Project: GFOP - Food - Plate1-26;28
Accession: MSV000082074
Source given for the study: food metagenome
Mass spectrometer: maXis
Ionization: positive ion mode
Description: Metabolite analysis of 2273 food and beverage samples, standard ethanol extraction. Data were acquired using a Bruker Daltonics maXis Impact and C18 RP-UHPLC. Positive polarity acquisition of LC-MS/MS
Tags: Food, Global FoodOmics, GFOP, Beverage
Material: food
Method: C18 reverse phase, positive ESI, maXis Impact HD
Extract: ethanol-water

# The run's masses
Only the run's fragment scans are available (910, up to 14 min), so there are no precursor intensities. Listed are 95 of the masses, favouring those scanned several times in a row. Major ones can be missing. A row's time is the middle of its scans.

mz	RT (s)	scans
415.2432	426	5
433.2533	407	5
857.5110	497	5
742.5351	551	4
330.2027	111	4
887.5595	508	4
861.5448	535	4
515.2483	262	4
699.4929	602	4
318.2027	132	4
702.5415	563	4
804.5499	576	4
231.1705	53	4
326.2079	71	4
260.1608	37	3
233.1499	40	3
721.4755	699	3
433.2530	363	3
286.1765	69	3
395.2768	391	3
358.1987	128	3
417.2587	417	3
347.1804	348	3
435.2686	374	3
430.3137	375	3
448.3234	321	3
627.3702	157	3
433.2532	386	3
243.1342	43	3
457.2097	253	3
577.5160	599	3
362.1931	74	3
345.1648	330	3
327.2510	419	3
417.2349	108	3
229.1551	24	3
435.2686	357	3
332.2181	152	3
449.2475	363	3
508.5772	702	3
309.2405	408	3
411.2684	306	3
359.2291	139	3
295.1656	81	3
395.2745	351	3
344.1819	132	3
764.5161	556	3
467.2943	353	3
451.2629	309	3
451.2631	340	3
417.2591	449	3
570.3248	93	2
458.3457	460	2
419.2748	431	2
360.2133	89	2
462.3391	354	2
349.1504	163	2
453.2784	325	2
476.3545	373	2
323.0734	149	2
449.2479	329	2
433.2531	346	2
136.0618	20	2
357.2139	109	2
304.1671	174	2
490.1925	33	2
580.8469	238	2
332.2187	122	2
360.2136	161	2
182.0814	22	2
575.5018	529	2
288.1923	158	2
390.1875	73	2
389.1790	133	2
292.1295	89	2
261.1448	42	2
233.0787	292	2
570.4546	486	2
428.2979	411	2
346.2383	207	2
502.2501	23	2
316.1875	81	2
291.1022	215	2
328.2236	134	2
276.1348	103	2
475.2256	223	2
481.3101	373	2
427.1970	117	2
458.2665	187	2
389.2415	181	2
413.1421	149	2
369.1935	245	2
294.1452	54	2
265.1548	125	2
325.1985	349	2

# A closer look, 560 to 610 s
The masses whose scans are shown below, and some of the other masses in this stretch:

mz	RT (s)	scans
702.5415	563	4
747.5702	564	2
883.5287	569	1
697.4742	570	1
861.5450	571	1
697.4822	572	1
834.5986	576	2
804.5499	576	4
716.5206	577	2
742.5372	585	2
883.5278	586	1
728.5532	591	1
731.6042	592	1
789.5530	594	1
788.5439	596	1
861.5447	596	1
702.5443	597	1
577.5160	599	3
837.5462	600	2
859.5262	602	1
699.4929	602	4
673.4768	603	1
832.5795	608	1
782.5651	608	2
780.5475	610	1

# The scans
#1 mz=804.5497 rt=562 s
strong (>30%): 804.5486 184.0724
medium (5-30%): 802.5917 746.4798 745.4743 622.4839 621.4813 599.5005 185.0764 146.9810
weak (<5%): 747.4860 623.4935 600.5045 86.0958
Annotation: Composition C44H80NNaO8P+; not identified further. (p = 0.98).
Peaks:
- 86.0958 C5H12N+
- 146.9810 C2H5NaO4P+
- 745.4743 C41H71NaO8P+ (C3H9N lost)
- 746.4798 C40H70NNaO8P+ (C4H10 lost)
- 804.5486 C44H80NNaO8P+ precursor

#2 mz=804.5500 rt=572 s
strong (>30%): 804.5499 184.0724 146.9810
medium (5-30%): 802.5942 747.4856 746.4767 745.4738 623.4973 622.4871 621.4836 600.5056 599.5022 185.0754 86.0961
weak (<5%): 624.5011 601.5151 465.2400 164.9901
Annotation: Composition C44H80NNaO8P+; not identified further. (p = 0.98).
Peaks:
- 86.0961 C5H12N+
- 146.9810 C2H5NaO4P+
- 745.4738 C41H71NaO8P+ (C3H9N lost)
- 747.4856 C41H73NaO8P+ (C3H7N lost)
- 804.5499 C44H80NNaO8P+ precursor

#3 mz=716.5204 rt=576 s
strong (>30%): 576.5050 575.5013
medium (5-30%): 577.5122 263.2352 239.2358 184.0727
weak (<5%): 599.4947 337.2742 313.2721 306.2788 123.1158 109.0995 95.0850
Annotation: Composition C39H75NO8P+; not identified further. (p = 1.00).
Peaks:
- 184.0727 C5H15NO4P+
- 239.2358 C16H31O+
- 263.2352 C18H31O+
- 306.2788 C20H36NO+
- 575.5013 C37H67O4+
- 576.5050 C33H71NO4P+

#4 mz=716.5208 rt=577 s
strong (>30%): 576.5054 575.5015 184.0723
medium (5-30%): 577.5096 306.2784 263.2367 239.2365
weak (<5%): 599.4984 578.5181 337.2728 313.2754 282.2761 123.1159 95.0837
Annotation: Composition C39H75NO8P+; not identified further. (p = 1.00).
Peaks:
- 184.0723 C5H15NO4P+
- 239.2365 C16H31O+
- 263.2367 C18H31O+
- 306.2784 C20H36NO+
- 575.5015 C37H67O4+

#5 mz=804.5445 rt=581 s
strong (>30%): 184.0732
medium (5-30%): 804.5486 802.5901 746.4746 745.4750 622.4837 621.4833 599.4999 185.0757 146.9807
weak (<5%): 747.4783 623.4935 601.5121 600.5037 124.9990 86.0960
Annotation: Composition C44H80NNaO8P+; not identified further. (p = 0.98).
Peaks:
- 146.9807 C2H5NaO4P+
- 745.4750 C41H71NaO8P+ (C3H9N lost)
- 746.4746 C40H70NNaO8P+ (C4H10 lost)
- 804.5486 C44H80NNaO8P+ precursor

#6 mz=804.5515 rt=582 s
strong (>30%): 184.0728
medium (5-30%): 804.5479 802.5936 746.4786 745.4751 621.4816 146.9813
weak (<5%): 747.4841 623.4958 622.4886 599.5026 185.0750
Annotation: Lipid PC 38:7 (C46H78NO8P, [M+H]+); chains and positions are not fixed. (p = 0.94).
Peaks:
- 184.0728 C5H15NO4P+
- 599.5026 C39H67O4+
- 745.4751 C43H70O8P+ (C3H9N lost)
- 746.4786 C42H69NO8P+ (C4H10 lost)
- 804.5479 C46H79NO8P+ precursor

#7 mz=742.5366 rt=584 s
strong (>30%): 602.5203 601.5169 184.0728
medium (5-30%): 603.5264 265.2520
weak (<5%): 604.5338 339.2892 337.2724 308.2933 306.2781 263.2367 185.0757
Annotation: Composition C41H77NO8P+; not identified further. (p = 0.99).
Peaks:
- 184.0728 C5H15NO4P+
- 263.2367 C18H31O+
- 265.2520 C18H33O+
- 601.5169 C39H69O4+

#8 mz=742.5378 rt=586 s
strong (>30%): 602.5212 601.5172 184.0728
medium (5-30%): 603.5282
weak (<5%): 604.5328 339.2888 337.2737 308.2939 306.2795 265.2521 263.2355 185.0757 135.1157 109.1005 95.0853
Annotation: Composition C41H77NO8P+; not identified further. (p = 0.99).
Peaks:
- 184.0728 C5H15NO4P+
- 263.2355 C18H31O+
- 265.2521 C18H33O+
- 308.2939 C20H38NO+
- 601.5172 C39H69O4+

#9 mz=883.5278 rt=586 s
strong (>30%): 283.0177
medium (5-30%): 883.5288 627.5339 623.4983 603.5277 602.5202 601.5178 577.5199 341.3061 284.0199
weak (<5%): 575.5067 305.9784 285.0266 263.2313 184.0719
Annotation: C45H81NaO13P+; most likely C45H81O13P as [M+Na]+. No structure assigned. (p = 0.91).
Peaks:
- 341.3061 C21H41O3+
- 883.5288 C45H81NaO13P+ precursor

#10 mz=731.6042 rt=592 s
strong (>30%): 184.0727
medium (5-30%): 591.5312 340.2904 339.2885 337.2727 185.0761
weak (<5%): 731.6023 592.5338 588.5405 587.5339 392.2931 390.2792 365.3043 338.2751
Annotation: Lipid: SM 36:1;O2 (C41H83N2O6P, [M+H]+).
Peaks:
- 184.0727 C5H15NO4P+
- 731.6023 C41H84N2O6P+ precursor

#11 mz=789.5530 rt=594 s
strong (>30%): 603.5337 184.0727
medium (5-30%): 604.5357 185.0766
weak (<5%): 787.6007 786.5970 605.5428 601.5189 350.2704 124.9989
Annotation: Tentatively the lipid PS 36:2 (C42H78NO10P, [M+H]+). The selected precursor is its M+1 isotope peak. (p = 0.52)

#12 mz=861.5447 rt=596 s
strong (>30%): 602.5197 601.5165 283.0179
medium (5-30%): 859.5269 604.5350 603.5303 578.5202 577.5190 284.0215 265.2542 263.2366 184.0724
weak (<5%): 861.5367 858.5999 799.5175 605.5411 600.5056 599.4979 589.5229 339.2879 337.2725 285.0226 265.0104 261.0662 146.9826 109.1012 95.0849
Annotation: C45H82O13P+; most likely C45H81O13P as [M+H]+. No structure assigned. (p = 0.81).
Peaks:
- 263.2366 C18H31O+
- 265.2542 C18H33O+
- 577.5190 C37H69O4+

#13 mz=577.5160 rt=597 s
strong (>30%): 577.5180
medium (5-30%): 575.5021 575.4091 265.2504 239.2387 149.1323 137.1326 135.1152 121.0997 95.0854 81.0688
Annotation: Composition C37H69O4+; not identified further. (p = 0.99). Likely class: Glycerolipids.
Peaks:
- 81.0688 C6H9+
- 95.0854 C7H11+
- 121.0997 C9H13+
- 135.1152 C10H15+
- 137.1326 C10H17+
- 149.1323 C11H17+
- 239.2387 C16H31O+
- 265.2504 C18H33O+
- 577.5180 C37H69O4+ precursor

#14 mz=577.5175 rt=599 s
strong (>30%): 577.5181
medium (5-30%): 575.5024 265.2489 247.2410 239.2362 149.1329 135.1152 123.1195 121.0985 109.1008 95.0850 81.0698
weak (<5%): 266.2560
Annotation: Composition C37H69O4+; not identified further. (p = 0.99).
Peaks:
- 81.0698 C6H9+
- 95.0850 C7H11+
- 109.1008 C8H13+
- 135.1152 C10H15+
- 149.1329 C11H17+
- 239.2362 C16H31O+
- 247.2410 C18H31+
- 577.5181 C37H69O4+ precursor

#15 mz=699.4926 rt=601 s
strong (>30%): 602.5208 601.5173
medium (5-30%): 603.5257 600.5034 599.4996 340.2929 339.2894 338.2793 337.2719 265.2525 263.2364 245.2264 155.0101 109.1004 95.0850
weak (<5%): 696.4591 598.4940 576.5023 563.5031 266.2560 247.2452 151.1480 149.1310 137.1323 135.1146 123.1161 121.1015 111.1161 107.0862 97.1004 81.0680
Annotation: Lipid PA 36:3 (C39H71O8P, [M+H]+); chains and positions are not fixed. (p = 0.96).
Peaks:
- 95.0850 C7H11+
- 109.1004 C8H13+
- 155.0101 C3H8O5P+
- 245.2264 C18H29+
- 263.2364 C18H31O+
- 265.2525 C18H33O+
- 337.2719 C21H37O3+
- 339.2894 C21H39O3+
- 599.4996 C39H67O4+
- 601.5173 C39H69O4+ (H3PO4 lost)

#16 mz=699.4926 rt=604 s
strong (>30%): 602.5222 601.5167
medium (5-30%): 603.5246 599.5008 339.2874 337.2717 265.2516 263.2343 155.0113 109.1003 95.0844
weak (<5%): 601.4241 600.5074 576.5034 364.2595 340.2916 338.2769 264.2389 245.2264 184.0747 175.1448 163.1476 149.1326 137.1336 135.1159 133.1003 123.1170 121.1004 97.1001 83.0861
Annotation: Lipid PA 36:3 (C39H71O8P, [M+H]+); chains and positions are not fixed. (p = 0.96).
Peaks:
- 95.0844 C7H11+
- 109.1003 C8H13+
- 121.1004 C9H13+
- 149.1326 C11H17+
- 263.2343 C18H31O+
- 265.2516 C18H33O+
- 337.2717 C21H37O3+
- 339.2874 C21H39O3+
- 599.5008 C39H67O4+
- 601.5167 C39H69O4+ (H3PO4 lost)

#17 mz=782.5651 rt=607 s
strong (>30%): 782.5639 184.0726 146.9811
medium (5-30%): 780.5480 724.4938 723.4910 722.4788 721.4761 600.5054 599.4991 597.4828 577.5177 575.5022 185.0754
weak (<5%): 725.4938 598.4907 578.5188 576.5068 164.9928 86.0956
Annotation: Tentative composition C44H81NO8P+. (p = 0.70).
Peaks:
- 184.0726 C5H15NO4P+
- 575.5022 C37H67O4+
- 577.5177 C37H69O4+
- 723.4910 C41H72O8P+ (C3H9N lost)
- 782.5639 C44H81NO8P+ precursor

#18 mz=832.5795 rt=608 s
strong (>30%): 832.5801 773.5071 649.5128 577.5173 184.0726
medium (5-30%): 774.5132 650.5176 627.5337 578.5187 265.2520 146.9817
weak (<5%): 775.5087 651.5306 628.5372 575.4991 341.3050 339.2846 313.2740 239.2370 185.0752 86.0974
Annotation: Tentative composition C46H84NNaO8P+. (p = 0.61).
Peaks:
- 146.9817 C2H5NaO4P+
- 239.2370 C16H31O+
- 773.5071 C43H75NaO8P+ (C3H9N lost)
- 832.5801 C46H84NNaO8P+ precursor

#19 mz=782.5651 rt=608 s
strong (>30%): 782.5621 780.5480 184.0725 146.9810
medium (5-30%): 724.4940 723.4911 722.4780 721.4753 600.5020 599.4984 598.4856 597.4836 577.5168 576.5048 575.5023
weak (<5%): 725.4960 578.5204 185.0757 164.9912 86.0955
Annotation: Tentative composition C42H82NNaO8P+. (p = 0.86).
Peaks:
- 86.0955 C5H12N+
- 146.9810 C2H5NaO4P+
- 164.9912 C2H7NaO5P+
- 723.4911 C39H73NaO8P+ (C3H9N lost)
- 782.5621 C42H82NNaO8P+ precursor

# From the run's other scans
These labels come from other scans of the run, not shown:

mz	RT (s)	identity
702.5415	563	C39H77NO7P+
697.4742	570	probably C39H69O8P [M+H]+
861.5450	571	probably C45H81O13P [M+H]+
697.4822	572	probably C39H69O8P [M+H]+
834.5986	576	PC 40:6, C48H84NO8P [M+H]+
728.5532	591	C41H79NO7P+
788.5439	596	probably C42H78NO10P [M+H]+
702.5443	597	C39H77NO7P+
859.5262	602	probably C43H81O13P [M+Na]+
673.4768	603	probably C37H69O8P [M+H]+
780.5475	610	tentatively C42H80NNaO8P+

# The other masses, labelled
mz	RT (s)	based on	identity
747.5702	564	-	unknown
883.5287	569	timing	probably [M+Na]+ of the molecule that gives 861.5450 (C45H81O13P)
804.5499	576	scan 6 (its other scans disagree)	PC 38:7, C46H78NO8P [M+H]+
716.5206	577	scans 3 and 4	C39H75NO8P+
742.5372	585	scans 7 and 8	C41H77NO8P+
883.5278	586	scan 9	probably C45H81O13P [M+Na]+
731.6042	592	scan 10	SM 36:1;O2, C41H83N2O6P [M+H]+
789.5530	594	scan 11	perhaps an isotope peak of C42H79NO10P+
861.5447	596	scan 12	probably C45H81O13P [M+H]+
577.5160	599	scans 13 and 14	C37H69O4+
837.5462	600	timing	probably [M+H]+ of the molecule that gives 859.5262 (C43H81O13P)
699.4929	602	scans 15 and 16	PA 36:3, C39H71O8P [M+H]+
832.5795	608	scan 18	tentatively C46H84NNaO8P+
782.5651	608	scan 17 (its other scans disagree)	tentatively C44H81NO8P+

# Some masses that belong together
- At 571 s, 2 masses probably come from one molecule, C45H81O13P: 861.5450 [M+H]+ and 883.5287 [M+Na]+.
- At 602 s, 2 masses probably come from one molecule, C43H81O13P: 859.5262 [M+Na]+ and 837.5462 [M+H]+.